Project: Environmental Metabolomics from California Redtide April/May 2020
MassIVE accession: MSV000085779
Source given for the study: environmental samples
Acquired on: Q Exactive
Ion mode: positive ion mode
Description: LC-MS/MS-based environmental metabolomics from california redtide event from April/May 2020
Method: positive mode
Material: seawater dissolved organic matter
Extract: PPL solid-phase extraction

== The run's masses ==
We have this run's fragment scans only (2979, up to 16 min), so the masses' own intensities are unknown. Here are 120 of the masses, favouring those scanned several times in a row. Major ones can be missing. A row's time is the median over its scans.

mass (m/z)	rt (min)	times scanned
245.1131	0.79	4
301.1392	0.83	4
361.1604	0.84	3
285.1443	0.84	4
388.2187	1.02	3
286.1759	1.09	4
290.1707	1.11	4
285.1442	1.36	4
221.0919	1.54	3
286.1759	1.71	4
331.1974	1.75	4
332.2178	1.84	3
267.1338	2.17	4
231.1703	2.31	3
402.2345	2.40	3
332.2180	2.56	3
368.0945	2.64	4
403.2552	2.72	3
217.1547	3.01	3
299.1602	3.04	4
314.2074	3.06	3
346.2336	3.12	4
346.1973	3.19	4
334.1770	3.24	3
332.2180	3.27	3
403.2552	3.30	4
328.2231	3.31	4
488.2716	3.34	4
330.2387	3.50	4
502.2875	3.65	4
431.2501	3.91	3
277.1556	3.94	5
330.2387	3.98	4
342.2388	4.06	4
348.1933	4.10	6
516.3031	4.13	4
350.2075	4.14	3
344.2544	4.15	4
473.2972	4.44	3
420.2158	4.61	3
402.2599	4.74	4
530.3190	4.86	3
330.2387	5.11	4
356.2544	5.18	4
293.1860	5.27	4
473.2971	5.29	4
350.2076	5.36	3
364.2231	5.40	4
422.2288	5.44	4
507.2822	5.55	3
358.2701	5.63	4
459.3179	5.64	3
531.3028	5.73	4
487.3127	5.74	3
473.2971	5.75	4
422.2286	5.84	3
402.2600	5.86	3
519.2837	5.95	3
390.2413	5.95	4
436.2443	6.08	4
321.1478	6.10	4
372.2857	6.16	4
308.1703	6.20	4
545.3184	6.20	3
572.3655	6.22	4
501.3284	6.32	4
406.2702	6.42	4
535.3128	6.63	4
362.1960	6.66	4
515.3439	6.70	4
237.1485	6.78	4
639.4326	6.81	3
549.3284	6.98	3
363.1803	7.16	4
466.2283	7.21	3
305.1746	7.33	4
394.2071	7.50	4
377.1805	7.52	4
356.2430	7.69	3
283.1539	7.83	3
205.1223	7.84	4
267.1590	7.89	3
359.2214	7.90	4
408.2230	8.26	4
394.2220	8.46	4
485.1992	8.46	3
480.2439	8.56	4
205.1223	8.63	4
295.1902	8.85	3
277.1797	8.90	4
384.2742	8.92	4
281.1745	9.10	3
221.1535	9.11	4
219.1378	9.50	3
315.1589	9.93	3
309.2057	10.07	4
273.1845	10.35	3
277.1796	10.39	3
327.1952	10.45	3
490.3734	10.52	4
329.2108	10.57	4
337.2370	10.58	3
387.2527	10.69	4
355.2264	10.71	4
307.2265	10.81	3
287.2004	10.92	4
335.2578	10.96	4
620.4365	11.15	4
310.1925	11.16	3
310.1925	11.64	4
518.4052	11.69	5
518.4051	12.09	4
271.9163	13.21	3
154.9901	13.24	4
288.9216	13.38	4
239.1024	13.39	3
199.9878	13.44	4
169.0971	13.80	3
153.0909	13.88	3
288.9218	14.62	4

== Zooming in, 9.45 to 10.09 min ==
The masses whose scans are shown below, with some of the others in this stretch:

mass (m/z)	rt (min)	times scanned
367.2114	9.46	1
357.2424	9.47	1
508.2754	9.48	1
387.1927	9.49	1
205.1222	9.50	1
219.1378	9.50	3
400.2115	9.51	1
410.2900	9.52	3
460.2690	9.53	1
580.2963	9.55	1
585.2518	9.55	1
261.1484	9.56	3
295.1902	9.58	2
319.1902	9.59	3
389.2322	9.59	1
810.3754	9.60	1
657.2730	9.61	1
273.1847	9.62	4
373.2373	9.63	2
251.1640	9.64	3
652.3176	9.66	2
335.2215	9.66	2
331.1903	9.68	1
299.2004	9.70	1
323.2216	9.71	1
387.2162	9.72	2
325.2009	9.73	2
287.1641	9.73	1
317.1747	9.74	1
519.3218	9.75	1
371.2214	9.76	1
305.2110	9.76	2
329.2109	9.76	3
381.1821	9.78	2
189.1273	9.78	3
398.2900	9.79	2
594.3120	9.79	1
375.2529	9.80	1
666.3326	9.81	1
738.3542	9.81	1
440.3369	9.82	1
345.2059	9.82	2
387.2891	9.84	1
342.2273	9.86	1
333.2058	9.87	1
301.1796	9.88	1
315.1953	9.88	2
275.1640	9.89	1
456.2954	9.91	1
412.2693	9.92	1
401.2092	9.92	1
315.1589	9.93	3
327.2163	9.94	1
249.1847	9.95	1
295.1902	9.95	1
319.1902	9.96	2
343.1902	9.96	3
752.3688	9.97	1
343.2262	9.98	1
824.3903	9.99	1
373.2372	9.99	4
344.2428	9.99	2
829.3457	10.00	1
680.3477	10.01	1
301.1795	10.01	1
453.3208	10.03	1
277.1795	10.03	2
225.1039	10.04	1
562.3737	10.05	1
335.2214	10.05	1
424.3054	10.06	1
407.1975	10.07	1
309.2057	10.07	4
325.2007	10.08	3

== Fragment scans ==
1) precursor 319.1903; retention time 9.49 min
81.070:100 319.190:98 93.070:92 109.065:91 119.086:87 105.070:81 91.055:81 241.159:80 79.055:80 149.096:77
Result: C19H27O4+; most likely C19H26O4 as [M+H]+. No structure assigned.
Annotated peaks: m/z 319.190 precursor; m/z 241.159 C17H21O+ loss of C2H6O3; m/z 149.096 C10H13O+; m/z 119.086 C9H11+; m/z 109.065 C7H9O+; m/z 105.070 C8H9+; m/z 93.070 C7H9+; m/z 91.055 C7H7+; m/z 81.070 C6H9+; m/z 79.055 C6H7+

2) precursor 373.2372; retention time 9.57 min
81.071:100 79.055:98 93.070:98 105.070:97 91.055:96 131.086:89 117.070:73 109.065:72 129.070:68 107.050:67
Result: Tentatively Prorenoate, CC12CCC(=O)C=C1C1CC1C1C2CCC2(C)C1CCC2(O)CCC(=O)O or a related isomer (C23H32O4, [M+H]+).
Chance of each structure for C23H32O4 [M+H]+: Prorenoate, CC12CCC(=O)C=C1C1CC1C1C2CCC2(C)C1CCC2(O)CCC(=O)O, p=0.16; CCC=CCC(O)C=CC=CCC=CC=CC(C=O)CC=CCCOC=O, p=0.06; not listed, p=0.78
Annotated peaks: m/z 131.086 C10H11+; m/z 129.070 C10H9+; m/z 117.070 C9H9+; m/z 109.065 C7H9O+; m/z 107.050 C7H7O+; m/z 105.070 C8H9+; m/z 93.070 C7H9+; m/z 91.055 C7H7+; m/z 81.071 C6H9+; m/z 79.055 C6H7+

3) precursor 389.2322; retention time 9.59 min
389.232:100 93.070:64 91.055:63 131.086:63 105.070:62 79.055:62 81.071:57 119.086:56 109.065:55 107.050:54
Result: Ion formula probably C23H33O5+. This scan alone may not settle the call.
Chance of each structure for C23H32O5 [M+H]+: CC1CC2=CC(=O)CCC2C2CCC3(C)C(C4CC4C3(O)CCOC(=O)O)C12, p=0.09; CC12CCC3C4CCC(=O)C=C4CCC3C1C1CCC1C2(O)CCOC(=O)O, p=0.03; CCC12CCC3C4CCC(=O)C=C4CCC3C1C1CC1C2(O)CCOC(=O)O, p=0.03; not listed, p=0.85
Annotated peaks: m/z 389.232 precursor; m/z 131.086 C10H11+; m/z 119.086 C9H11+; m/z 109.065 C7H9O+; m/z 107.050 C7H7O+; m/z 105.070 C8H9+; m/z 93.070 C7H9+; m/z 91.055 C7H7+; m/z 81.071 C6H9+; m/z 79.055 C6H7+

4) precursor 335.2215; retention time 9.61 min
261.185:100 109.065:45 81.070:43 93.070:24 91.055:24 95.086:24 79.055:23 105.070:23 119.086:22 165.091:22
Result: C20H31O4+; most likely C20H30O4 as [M+H]+. No structure assigned.
Annotated peaks: m/z 261.185 C17H25O2+ loss of C3H6O2; m/z 165.091 C10H13O2+; m/z 119.086 C9H11+; m/z 109.065 C7H9O+; m/z 105.070 C8H9+; m/z 95.086 C7H11+; m/z 93.070 C7H9+; m/z 91.055 C7H7+; m/z 81.070 C6H9+; m/z 79.055 C6H7+

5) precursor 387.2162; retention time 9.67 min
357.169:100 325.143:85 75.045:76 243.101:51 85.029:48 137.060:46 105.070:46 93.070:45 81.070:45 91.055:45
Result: C23H31O5+; most likely C23H30O5 as [M+H]+. No structure assigned.
Annotated peaks: m/z 357.169 C21H25O5+ loss of C2H6; m/z 325.143 C20H21O4+; m/z 243.101 C15H15O3+; m/z 137.060 C8H9O2+; m/z 105.070 C8H9+; m/z 93.070 C7H9+; m/z 91.055 C7H7+; m/z 85.029 C4H5O2+; m/z 81.070 C6H9+; m/z 75.045 C3H7O2+

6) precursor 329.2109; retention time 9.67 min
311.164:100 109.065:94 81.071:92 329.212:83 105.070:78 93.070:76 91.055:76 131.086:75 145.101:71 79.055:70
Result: The ion is C21H29O3+.
Annotated peaks: m/z 329.212 precursor; m/z 145.101 C11H13+; m/z 131.086 C10H11+; m/z 109.065 C7H9O+; m/z 105.070 C8H9+; m/z 93.070 C7H9+; m/z 91.055 C7H7+; m/z 81.071 C6H9+; m/z 79.055 C6H7+

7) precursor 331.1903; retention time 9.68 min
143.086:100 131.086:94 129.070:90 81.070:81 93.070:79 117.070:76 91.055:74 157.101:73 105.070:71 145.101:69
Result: The ion is C20H27O4+.
Annotated peaks: m/z 157.101 C12H13+; m/z 145.101 C11H13+; m/z 143.086 C11H11+; m/z 131.086 C10H11+; m/z 129.070 C10H9+; m/z 117.070 C9H9+; m/z 105.070 C8H9+; m/z 93.070 C7H9+; m/z 91.055 C7H7+; m/z 81.070 C6H9+

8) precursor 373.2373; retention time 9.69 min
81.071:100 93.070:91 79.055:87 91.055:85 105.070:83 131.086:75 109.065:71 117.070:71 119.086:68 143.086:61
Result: Tentatively Prorenoate, CC12CCC(=O)C=C1C1CC1C1C2CCC2(C)C1CCC2(O)CCC(=O)O or a related isomer (C23H32O4, [M+H]+).
Chance of each structure for C23H32O4 [M+H]+: Prorenoate, CC12CCC(=O)C=C1C1CC1C1C2CCC2(C)C1CCC2(O)CCC(=O)O, p=0.16; CCC=CCC(O)C=CC=CCC=CC=CC(C=O)CC=CCCOC=O, p=0.06; not listed, p=0.78
Annotated peaks: m/z 143.086 C11H11+; m/z 131.086 C10H11+; m/z 119.086 C9H11+; m/z 117.070 C9H9+; m/z 109.065 C7H9O+; m/z 105.070 C8H9+; m/z 93.070 C7H9+; m/z 91.055 C7H7+; m/z 81.071 C6H9+; m/z 79.055 C6H7+

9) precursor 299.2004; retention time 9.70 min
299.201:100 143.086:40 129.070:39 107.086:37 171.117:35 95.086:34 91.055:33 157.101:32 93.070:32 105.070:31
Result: Appears at about the same time as scan 4, and the two masses fit one molecule, C20H30O4, as [M+H]+ there and [M+H-2H2O]+ here. The ion is then C20H27O2+.
Annotated peaks: m/z 299.201 precursor; m/z 171.117 C13H15+; m/z 157.101 C12H13+; m/z 143.086 C11H11+; m/z 129.070 C10H9+; m/z 107.086 C8H11+; m/z 105.070 C8H9+; m/z 95.086 C7H11+; m/z 93.070 C7H9+; m/z 91.055 C7H7+

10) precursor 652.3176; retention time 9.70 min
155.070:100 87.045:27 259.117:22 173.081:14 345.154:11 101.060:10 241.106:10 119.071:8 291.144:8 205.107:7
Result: C29H50NO15+; most likely C29H46O15 as [M+NH4]+. No structure assigned. Likely class: Carboxylic acids and derivatives.
Chance of each structure for C29H46O15 [M+NH4]+: COC(=O)CC(C)OC(=O)CC(C)OC(=O)CC(C)OC(=O)CC(C)OC(=O)CC(C)OC(=O)CC(C)OC(=O)CC(C)O (in silico), p=0.15; not listed, p=0.85
Annotated peaks: m/z 345.154 C16H25O8+; m/z 291.144 C13H23O7+; m/z 259.117 C12H19O6+; m/z 241.106 C12H17O5+; m/z 205.107 C9H17O5+; m/z 173.081 C8H13O4+; m/z 155.070 C8H11O3+; m/z 119.071 C5H11O3+; m/z 101.060 C5H9O2+; m/z 87.045 C4H7O2+

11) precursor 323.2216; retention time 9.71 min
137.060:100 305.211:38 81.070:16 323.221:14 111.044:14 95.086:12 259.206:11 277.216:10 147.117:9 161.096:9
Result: C19H31O4+; most likely C19H30O4 as [M+H]+. No structure assigned.
Annotated peaks: m/z 323.221 precursor; m/z 305.211 C19H29O3+ loss of H2O; m/z 277.216 C18H29O2+ loss of CH2O2; m/z 259.206 C18H27O+ loss of CH2O2 + H2O; m/z 161.096 C11H13O+; m/z 147.117 C11H15+; m/z 137.060 C8H9O2+; m/z 111.044 C6H7O2+; m/z 95.086 C7H11+; m/z 81.070 C6H9+

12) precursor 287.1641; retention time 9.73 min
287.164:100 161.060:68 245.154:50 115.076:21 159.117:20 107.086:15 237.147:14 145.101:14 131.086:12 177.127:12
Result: The ion is C18H23O3+.
Annotated peaks: m/z 287.164 precursor; m/z 245.154 C16H21O2+ loss of C2H2O; m/z 177.127 C12H17O+; m/z 161.060 C10H9O2+; m/z 159.117 C12H15+; m/z 145.101 C11H13+; m/z 131.086 C10H11+; m/z 115.076 C6H11O2+; m/z 107.086 C8H11+

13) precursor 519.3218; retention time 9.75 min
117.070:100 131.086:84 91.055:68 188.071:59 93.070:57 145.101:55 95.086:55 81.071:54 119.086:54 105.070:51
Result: By mass alone: 145.101 C11H13+, 131.086 C10H11+, 119.086 C9H11+, 117.070 C9H9+, 105.070 C8H9+, 95.086 C7H11+, 93.070 C7H9+, 91.055 C7H7+. Formula candidates: C32H43N2O4+, score 0.40.

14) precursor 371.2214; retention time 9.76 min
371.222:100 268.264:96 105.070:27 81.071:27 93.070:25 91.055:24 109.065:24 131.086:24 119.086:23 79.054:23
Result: The ion is C23H31O4+.
Annotated peaks: m/z 371.222 precursor; m/z 131.086 C10H11+; m/z 119.086 C9H11+; m/z 109.065 C7H9O+; m/z 105.070 C8H9+; m/z 93.070 C7H9+; m/z 91.055 C7H7+; m/z 81.071 C6H9+; m/z 79.054 C6H7+

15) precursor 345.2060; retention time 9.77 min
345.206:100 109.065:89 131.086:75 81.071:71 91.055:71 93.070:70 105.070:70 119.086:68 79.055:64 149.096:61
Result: The ion is C21H29O4+.
Annotated peaks: m/z 345.206 precursor; m/z 149.096 C10H13O+; m/z 131.086 C10H11+; m/z 119.086 C9H11+; m/z 109.065 C7H9O+; m/z 105.070 C8H9+; m/z 93.070 C7H9+; m/z 91.055 C7H7+; m/z 81.071 C6H9+; m/z 79.055 C6H7+

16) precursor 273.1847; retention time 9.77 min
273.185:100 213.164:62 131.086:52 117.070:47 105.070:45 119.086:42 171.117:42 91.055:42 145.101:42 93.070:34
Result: The ion is C18H25O2+.
Annotated peaks: m/z 273.185 precursor; m/z 213.164 C16H21+ loss of C2H4O2; m/z 171.117 C13H15+; m/z 145.101 C11H13+; m/z 131.086 C10H11+; m/z 119.086 C9H11+; m/z 117.070 C9H9+; m/z 105.070 C8H9+; m/z 93.070 C7H9+; m/z 91.055 C7H7+

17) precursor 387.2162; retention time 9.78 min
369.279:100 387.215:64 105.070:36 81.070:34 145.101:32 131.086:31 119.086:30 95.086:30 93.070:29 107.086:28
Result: By mass alone: 145.101 C11H13+, 131.086 C10H11+, 119.086 C9H11+, 107.086 C8H11+, 105.070 C8H9+, 95.086 C7H11+, 93.070 C7H9+, 81.070 C6H9+.

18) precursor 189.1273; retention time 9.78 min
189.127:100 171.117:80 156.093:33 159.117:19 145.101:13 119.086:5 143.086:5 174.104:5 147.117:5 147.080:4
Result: The ion is C13H17O+.
Annotated peaks: m/z 189.127 precursor; m/z 171.117 C13H15+ loss of H2O; m/z 159.117 C12H15+ loss of CH2O; m/z 156.093 C12H12+•; m/z 147.117 C11H15+ loss of C2H2O; m/z 147.080 C10H11O+ loss of C3H6; m/z 145.101 C11H13+ loss of C2H4O; m/z 143.086 C11H11+ loss of C2H6O; m/z 119.086 C9H11+ loss of C4H6O

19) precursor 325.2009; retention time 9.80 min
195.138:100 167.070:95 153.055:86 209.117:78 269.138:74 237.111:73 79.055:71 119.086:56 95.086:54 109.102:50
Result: The ion is C18H29O5+.
Annotated peaks: m/z 269.138 C14H21O5+ loss of C4H8; m/z 209.117 C12H17O3+; m/z 195.138 C12H19O2+; m/z 167.070 C9H11O3+; m/z 153.055 C8H9O3+; m/z 119.086 C9H11+; m/z 109.102 C8H13+; m/z 95.086 C7H11+; m/z 79.055 C6H7+

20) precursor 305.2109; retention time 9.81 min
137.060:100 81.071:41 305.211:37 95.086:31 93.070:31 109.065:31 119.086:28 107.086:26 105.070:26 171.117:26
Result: Elutes with scan 11, and together they fit one molecule, C19H30O4, as [M+H]+ there and [M+H-H2O]+ here. So this ion is probably C19H29O3+.
Annotated peaks: m/z 305.211 precursor; m/z 171.117 C13H15+; m/z 137.060 C8H9O2+; m/z 119.086 C9H11+; m/z 109.065 C7H9O+; m/z 107.086 C8H11+; m/z 105.070 C8H9+; m/z 95.086 C7H11+; m/z 93.070 C7H9+; m/z 81.071 C6H9+

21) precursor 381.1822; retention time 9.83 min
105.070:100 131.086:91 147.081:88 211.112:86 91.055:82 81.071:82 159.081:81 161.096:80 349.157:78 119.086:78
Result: Ion formula probably C22H30KO3+. This ion alone may not settle the call.
Annotated peaks: m/z 349.157 C21H26KO2+ loss of CH4O; m/z 211.112 C15H15O+; m/z 161.096 C11H13O+; m/z 159.081 C11H11O+; m/z 147.081 C10H11O+; m/z 131.086 C10H11+; m/z 119.086 C9H11+; m/z 105.070 C8H9+; m/z 91.055 C7H7+; m/z 81.071 C6H9+

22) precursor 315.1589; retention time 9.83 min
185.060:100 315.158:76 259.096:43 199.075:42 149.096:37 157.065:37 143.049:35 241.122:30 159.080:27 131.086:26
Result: The ion is C19H23O4+.
Annotated peaks: m/z 315.158 precursor; m/z 259.096 C15H15O4+ loss of C4H8; m/z 241.122 C16H17O2+ loss of C3H6O2; m/z 199.075 C13H11O2+; m/z 185.060 C12H9O2+; m/z 159.080 C11H11O+; m/z 157.065 C11H9O+; m/z 149.096 C10H13O+; m/z 143.049 C10H7O+; m/z 131.086 C10H11+

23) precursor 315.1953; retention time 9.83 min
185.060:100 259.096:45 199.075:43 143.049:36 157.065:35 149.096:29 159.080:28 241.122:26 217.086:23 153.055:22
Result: The ion is C20H27O3+.
Annotated peaks: m/z 241.122 C16H17O2+ loss of C4H10O; m/z 217.086 C13H13O3+ loss of C7H14; m/z 199.075 C13H11O2+; m/z 185.060 C12H9O2+; m/z 159.080 C11H11O+; m/z 157.065 C11H9O+; m/z 153.055 C8H9O3+; m/z 149.096 C10H13O+; m/z 143.049 C10H7O+

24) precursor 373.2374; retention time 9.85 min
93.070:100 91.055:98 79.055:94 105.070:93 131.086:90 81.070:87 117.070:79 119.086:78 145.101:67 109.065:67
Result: Level 3: C23H32O4 | [M+H]+ | Prorenoate or isomer | CC12CCC(=O)C=C1C1CC1C1C2CCC2(C)C1CCC2(O)CCC(=O)O. Class: Lipids and lipid-like molecules / Steroids and steroid derivatives.
Annotated peaks: m/z 145.101 C11H13+; m/z 131.086 C10H11+; m/z 119.086 C9H11+; m/z 117.070 C9H9+; m/z 109.065 C7H9O+; m/z 105.070 C8H9+; m/z 93.070 C7H9+; m/z 91.055 C7H7+; m/z 81.070 C6H9+; m/z 79.055 C6H7+

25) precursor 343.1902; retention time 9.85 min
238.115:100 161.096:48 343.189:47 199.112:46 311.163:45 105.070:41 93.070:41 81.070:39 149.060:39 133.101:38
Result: The ion is C21H27O4+. This scan alone may not settle the call.
Annotated peaks: m/z 343.189 precursor; m/z 199.112 C14H15O+; m/z 161.096 C11H13O+; m/z 149.060 C9H9O2+; m/z 133.101 C10H13+; m/z 105.070 C8H9+; m/z 93.070 C7H9+; m/z 81.070 C6H9+

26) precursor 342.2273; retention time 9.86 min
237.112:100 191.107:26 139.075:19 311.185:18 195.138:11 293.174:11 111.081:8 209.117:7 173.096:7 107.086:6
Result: C18H32NO5+; most likely C18H28O5 as [M+NH4]+. No structure assigned. Much of the strong signal is not assigned to this ion.

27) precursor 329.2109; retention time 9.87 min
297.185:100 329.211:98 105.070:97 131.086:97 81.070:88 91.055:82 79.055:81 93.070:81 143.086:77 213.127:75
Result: The ion is C21H29O3+.
Annotated peaks: m/z 329.211 precursor; m/z 297.185 C20H25O2+ loss of CH4O; m/z 213.127 C15H17O+; m/z 143.086 C11H11+; m/z 131.086 C10H11+; m/z 105.070 C8H9+; m/z 93.070 C7H9+; m/z 91.055 C7H7+; m/z 81.070 C6H9+; m/z 79.055 C6H7+

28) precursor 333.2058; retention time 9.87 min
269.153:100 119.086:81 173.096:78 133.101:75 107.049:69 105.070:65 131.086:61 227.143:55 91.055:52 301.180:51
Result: The ion is C20H29O4+.
Annotated peaks: m/z 301.180 C19H25O3+ loss of CH4O; m/z 269.153 C18H21O2+; m/z 227.143 C16H19O+; m/z 173.096 C12H13O+; m/z 133.101 C10H13+; m/z 131.086 C10H11+; m/z 119.086 C9H11+; m/z 107.049 C7H7O+; m/z 105.070 C8H9+; m/z 91.055 C7H7+

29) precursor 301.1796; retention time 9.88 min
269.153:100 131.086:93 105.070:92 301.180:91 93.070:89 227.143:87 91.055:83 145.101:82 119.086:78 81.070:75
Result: The ion is C19H25O3+.
Annotated peaks: m/z 301.180 precursor; m/z 269.153 C18H21O2+ loss of CH4O; m/z 227.143 C16H19O+ loss of C3H6O2; m/z 145.101 C11H13+; m/z 131.086 C10H11+; m/z 119.086 C9H11+; m/z 105.070 C8H9+; m/z 93.070 C7H9+; m/z 91.055 C7H7+; m/z 81.070 C6H9+

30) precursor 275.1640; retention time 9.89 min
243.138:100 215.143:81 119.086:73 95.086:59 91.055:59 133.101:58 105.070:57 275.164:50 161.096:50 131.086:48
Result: The ion is C17H23O3+.
Annotated peaks: m/z 275.164 precursor; m/z 243.138 C16H19O2+ loss of CH4O; m/z 215.143 C15H19O+ loss of C2H4O2; m/z 161.096 C11H13O+; m/z 133.101 C10H13+; m/z 131.086 C10H11+; m/z 119.086 C9H11+; m/z 105.070 C8H9+; m/z 95.086 C7H11+; m/z 91.055 C7H7+

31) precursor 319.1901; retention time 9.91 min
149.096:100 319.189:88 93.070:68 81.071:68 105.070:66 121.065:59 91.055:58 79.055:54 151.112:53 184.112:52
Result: C19H27O4+; most likely C19H26O4 as [M+H]+. No structure assigned.
Annotated peaks: m/z 319.189 precursor; m/z 151.112 C10H15O+; m/z 149.096 C10H13O+; m/z 121.065 C8H9O+; m/z 105.070 C8H9+; m/z 93.070 C7H9+; m/z 91.055 C7H7+; m/z 81.071 C6H9+; m/z 79.055 C6H7+

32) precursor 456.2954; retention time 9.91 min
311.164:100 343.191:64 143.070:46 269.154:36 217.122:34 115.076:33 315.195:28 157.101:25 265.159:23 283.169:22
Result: By mass alone: 157.101 C12H13+, 143.070 C7H11O3+, 115.076 C6H11O2+.

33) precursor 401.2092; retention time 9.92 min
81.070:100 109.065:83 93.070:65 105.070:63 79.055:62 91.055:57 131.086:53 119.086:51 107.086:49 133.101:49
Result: By mass alone: 133.101 C10H13+, 131.086 C10H11+, 119.086 C9H11+, 109.065 C7H9O+, 107.086 C8H11+, 105.070 C8H9+, 93.070 C7H9+, 91.055 C7H7+, 81.070 C6H9+.

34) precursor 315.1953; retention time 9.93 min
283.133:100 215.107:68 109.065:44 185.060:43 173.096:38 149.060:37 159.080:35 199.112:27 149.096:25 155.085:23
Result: The ion is C20H27O3+.
Annotated peaks: m/z 215.107 C14H15O2+; m/z 199.112 C14H15O+; m/z 185.060 C12H9O2+; m/z 173.096 C12H13O+; m/z 159.080 C11H11O+; m/z 155.085 C12H11+; m/z 149.096 C10H13O+; m/z 149.060 C9H9O2+; m/z 109.065 C7H9O+

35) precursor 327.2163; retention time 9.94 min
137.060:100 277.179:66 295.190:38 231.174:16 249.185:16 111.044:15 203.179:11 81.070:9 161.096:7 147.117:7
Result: The ion is C18H31O5+.
Annotated peaks: m/z 295.190 C17H27O4+ loss of CH4O; m/z 277.179 C17H25O3+; m/z 249.185 C16H25O2+ loss of C2H6O3; m/z 231.174 C16H23O+; m/z 203.179 C15H23+; m/z 161.096 C11H13O+; m/z 147.117 C11H15+; m/z 137.060 C8H9O2+; m/z 111.044 C6H7O2+; m/z 81.070 C6H9+

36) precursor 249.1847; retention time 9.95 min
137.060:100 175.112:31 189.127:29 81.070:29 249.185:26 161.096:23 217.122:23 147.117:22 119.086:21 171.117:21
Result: The ion is C16H25O2+.
Annotated peaks: m/z 249.185 precursor; m/z 189.127 C13H17O+ loss of C3H8O; m/z 175.112 C12H15O+ loss of C4H10O; m/z 171.117 C13H15+; m/z 161.096 C11H13O+ loss of C5H12O; m/z 147.117 C11H15+; m/z 137.060 C8H9O2+; m/z 119.086 C9H11+; m/z 81.070 C6H9+

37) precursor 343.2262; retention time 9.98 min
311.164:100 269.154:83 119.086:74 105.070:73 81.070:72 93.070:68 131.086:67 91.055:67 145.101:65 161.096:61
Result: The ion is C22H31O3+.
Annotated peaks: m/z 269.154 C18H21O2+ loss of C4H10O; m/z 161.096 C11H13O+; m/z 145.101 C11H13+; m/z 131.086 C10H11+; m/z 119.086 C9H11+; m/z 105.070 C8H9+; m/z 93.070 C7H9+; m/z 91.055 C7H7+; m/z 81.070 C6H9+

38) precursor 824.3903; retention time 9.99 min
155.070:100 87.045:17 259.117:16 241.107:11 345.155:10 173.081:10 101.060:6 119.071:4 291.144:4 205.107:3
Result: C37H62NO19+; most likely C37H58O19 as [M+NH4]+. No structure assigned. Likely class: Carboxylic acids and derivatives.
Chance of each structure for C37H58O19 [M+NH4]+: COC(=O)CC(C)OC(=O)CC(C)OC(=O)CC(C)OC(=O)CC(C)OC(=O)CC(C)OC(=O)CC(C)OC(=O)CC(C)OC(=O)CC(C)OC(=O)CC(C)O (in silico), p=0.16; COC(C)CC(=O)OC(C)CC(=O)OC(C)CC(=O)OC(C)CC(=O)OC(C)CC(=O)OC(C)CC(=O)OC(C)CC(=O)OC(C)CC(=O)OC(C)CC(=O)O (in silico), p=0.03; not listed, p=0.81
Annotated peaks: m/z 345.155 C16H25O8+; m/z 259.117 C12H19O6+; m/z 241.107 C12H17O5+; m/z 173.081 C8H13O4+; m/z 155.070 C8H11O3+; m/z 101.060 C5H9O2+; m/z 87.045 C4H7O2+

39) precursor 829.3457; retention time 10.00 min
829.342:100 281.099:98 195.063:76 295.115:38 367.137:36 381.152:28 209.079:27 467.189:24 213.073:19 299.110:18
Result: Elutes with scan 38, and together they fit one molecule, C37H58O19, as [M+NH4]+ there and [M+Na]+ here. From this scan alone: No annotation.

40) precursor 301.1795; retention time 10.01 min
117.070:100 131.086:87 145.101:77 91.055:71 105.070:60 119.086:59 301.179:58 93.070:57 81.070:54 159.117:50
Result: The ion is C19H25O3+.
Annotated peaks: m/z 301.179 precursor; m/z 159.117 C12H15+; m/z 145.101 C11H13+; m/z 131.086 C10H11+; m/z 119.086 C9H11+; m/z 117.070 C9H9+; m/z 105.070 C8H9+; m/z 93.070 C7H9+; m/z 91.055 C7H7+; m/z 81.070 C6H9+

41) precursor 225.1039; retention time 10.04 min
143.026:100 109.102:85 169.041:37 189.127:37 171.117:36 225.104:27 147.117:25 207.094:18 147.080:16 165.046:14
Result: C13H18ClO+; most likely C13H17ClO as [M+H]+. No structure assigned.
Annotated peaks: m/z 225.104 precursor; m/z 207.094 C13H16Cl+ loss of H2O; m/z 189.127 C13H17O+ loss of HCl; m/z 171.117 C13H15+; m/z 169.041 C9H10ClO+ loss of C4H8; m/z 165.046 C10H10Cl+ loss of C3H8O; m/z 147.117 C11H15+ loss of C2H3ClO; m/z 147.080 C10H11O+ loss of C3H7Cl; m/z 143.026 C7H8ClO+ loss of C6H10; m/z 109.102 C8H13+

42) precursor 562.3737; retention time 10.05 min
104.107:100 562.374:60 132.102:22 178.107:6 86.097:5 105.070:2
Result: Tentatively LDGCC 22:6, CCC=CCC=CCC=CCC=CCC=CCC=CCCC(=O)OCC(O)COC(OCC[N+](C)(C)C)C(=O)[O-] or a related isomer (C32H51NO7, [M+H]+). Likely class: Glycerolipids.
Annotated peaks: m/z 562.374 precursor; m/z 178.107 C7H16NO4+; m/z 132.102 C6H14NO2+; m/z 104.107 C5H14NO+; m/z 86.097 C5H12N+

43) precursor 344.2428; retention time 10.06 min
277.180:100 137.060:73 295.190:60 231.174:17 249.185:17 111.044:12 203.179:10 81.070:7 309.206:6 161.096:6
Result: The ion is C18H34NO5+.
Annotated peaks: m/z 309.206 C18H29O4+ loss of H2O + NH3; m/z 295.190 C17H27O4+; m/z 277.180 C17H25O3+; m/z 249.185 C16H25O2+; m/z 231.174 C16H23O+; m/z 203.179 C15H23+; m/z 161.096 C11H13O+; m/z 137.060 C8H9O2+; m/z 111.044 C6H7O2+; m/z 81.070 C6H9+

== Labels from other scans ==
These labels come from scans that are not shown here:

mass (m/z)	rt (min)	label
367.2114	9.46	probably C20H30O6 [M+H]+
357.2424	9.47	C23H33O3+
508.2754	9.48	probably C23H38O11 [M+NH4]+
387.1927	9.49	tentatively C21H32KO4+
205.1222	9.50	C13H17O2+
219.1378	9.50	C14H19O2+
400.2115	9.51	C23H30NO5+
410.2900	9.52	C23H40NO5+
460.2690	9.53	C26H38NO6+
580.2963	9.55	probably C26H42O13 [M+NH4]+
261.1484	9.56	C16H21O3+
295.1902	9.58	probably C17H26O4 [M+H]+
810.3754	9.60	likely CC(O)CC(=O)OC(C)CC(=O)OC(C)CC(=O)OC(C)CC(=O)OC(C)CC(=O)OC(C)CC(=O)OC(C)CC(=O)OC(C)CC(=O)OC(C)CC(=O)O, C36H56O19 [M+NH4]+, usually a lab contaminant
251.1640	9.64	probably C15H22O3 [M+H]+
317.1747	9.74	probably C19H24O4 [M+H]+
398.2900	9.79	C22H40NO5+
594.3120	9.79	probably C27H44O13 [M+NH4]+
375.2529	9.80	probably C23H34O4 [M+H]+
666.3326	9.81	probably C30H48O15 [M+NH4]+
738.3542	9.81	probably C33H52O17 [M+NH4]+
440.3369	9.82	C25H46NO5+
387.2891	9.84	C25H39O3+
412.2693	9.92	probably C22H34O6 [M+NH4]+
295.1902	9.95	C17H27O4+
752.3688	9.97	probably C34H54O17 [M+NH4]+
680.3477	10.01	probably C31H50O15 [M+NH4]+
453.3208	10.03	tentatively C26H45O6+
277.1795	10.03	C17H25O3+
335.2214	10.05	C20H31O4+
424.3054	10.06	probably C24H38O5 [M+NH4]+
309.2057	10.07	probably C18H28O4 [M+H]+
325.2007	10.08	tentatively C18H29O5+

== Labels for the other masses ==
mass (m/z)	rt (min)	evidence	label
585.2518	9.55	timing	probably [M+Na]+ of the molecule that gives 580.2963 (C26H42O13)
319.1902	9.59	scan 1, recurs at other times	probably C19H26O4 [M+H]+ (perhaps background, or a peak's tail)
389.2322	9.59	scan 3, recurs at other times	tentatively C23H33O5+ (perhaps background, or a peak's tail)
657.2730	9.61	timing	probably [M+Na]+ of the molecule that gives 652.3176 (C29H46O15)
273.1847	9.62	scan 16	C18H25O2+
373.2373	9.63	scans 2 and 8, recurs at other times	tentatively Prorenoate or an isomer, C23H32O4 [M+H]+ (perhaps background, or a peak's tail)
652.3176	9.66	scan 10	probably C29H46O15 [M+NH4]+
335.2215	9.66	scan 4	probably C20H30O4 [M+H]+
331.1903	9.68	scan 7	C20H27O4+
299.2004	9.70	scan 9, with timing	probably [M+H-2H2O]+ of the molecule that gives 335.2215 (C20H30O4)
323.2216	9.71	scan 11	probably C19H30O4 [M+H]+
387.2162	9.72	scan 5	probably C23H30O5 [M+H]+
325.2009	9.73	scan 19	C18H29O5+
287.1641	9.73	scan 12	C18H23O3+
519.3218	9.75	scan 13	unknown
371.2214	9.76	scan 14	C23H31O4+
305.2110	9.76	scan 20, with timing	probably [M+H-H2O]+ of the molecule that gives 323.2216 (C19H30O4)
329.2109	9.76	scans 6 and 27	C21H29O3+
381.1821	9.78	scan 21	tentatively C22H30KO3+
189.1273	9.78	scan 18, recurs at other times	C13H17O+ (perhaps background, or a peak's tail)
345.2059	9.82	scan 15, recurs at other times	C21H29O4+ (perhaps background, or a peak's tail)
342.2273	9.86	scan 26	probably C18H28O5 [M+NH4]+ (the spectrum may be mixed)
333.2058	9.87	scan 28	C20H29O4+
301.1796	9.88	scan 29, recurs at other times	C19H25O3+ (perhaps background, or a peak's tail)
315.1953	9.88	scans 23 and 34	C20H27O3+
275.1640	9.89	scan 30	C17H23O3+
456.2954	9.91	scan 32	unknown
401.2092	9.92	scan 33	unknown
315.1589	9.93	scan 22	C19H23O4+
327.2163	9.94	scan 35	C18H31O5+
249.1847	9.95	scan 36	C16H25O2+
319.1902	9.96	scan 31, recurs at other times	probably C19H26O4 [M+H]+ (perhaps background, or a peak's tail)
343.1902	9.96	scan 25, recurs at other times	probably C21H27O4+ (perhaps background, or a peak's tail)
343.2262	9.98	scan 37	C22H31O3+
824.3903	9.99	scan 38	probably C37H58O19 [M+NH4]+
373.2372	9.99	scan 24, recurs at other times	tentatively Prorenoate or an isomer, C23H32O4 [M+H]+ (perhaps background, or a peak's tail)
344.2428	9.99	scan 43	C18H34NO5+
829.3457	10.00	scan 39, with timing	probably [M+Na]+ of the molecule that gives 824.3903 (C37H58O19)
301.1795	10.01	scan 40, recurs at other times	C19H25O3+ (perhaps background, or a peak's tail)
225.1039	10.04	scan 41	probably C13H17ClO [M+H]+
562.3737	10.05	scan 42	tentatively LDGCC 22:6 or an isomer, C32H51NO7 [M+H]+
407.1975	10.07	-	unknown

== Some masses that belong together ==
- At 9.55 min, 2 masses probably come from one molecule, C26H42O13: 580.2963 [M+NH4]+ and 585.2518 [M+Na]+.
- At 9.66 min, 2 masses probably come from one molecule, C29H46O15: 652.3176 [M+NH4]+ and 657.2730 [M+Na]+.
- At 9.66 min, 2 masses probably come from one molecule, C20H30O4: 335.2215 [M+H]+ and 299.2004 [M+H-2H2O]+.
- At 9.71 min, 2 masses probably come from one molecule, C19H30O4: 323.2216 [M+H]+ and 305.2110 [M+H-H2O]+.
- At 9.99 min, 2 masses probably come from one molecule, C37H58O19: 824.3903 [M+NH4]+ and 829.3457 [M+Na]+.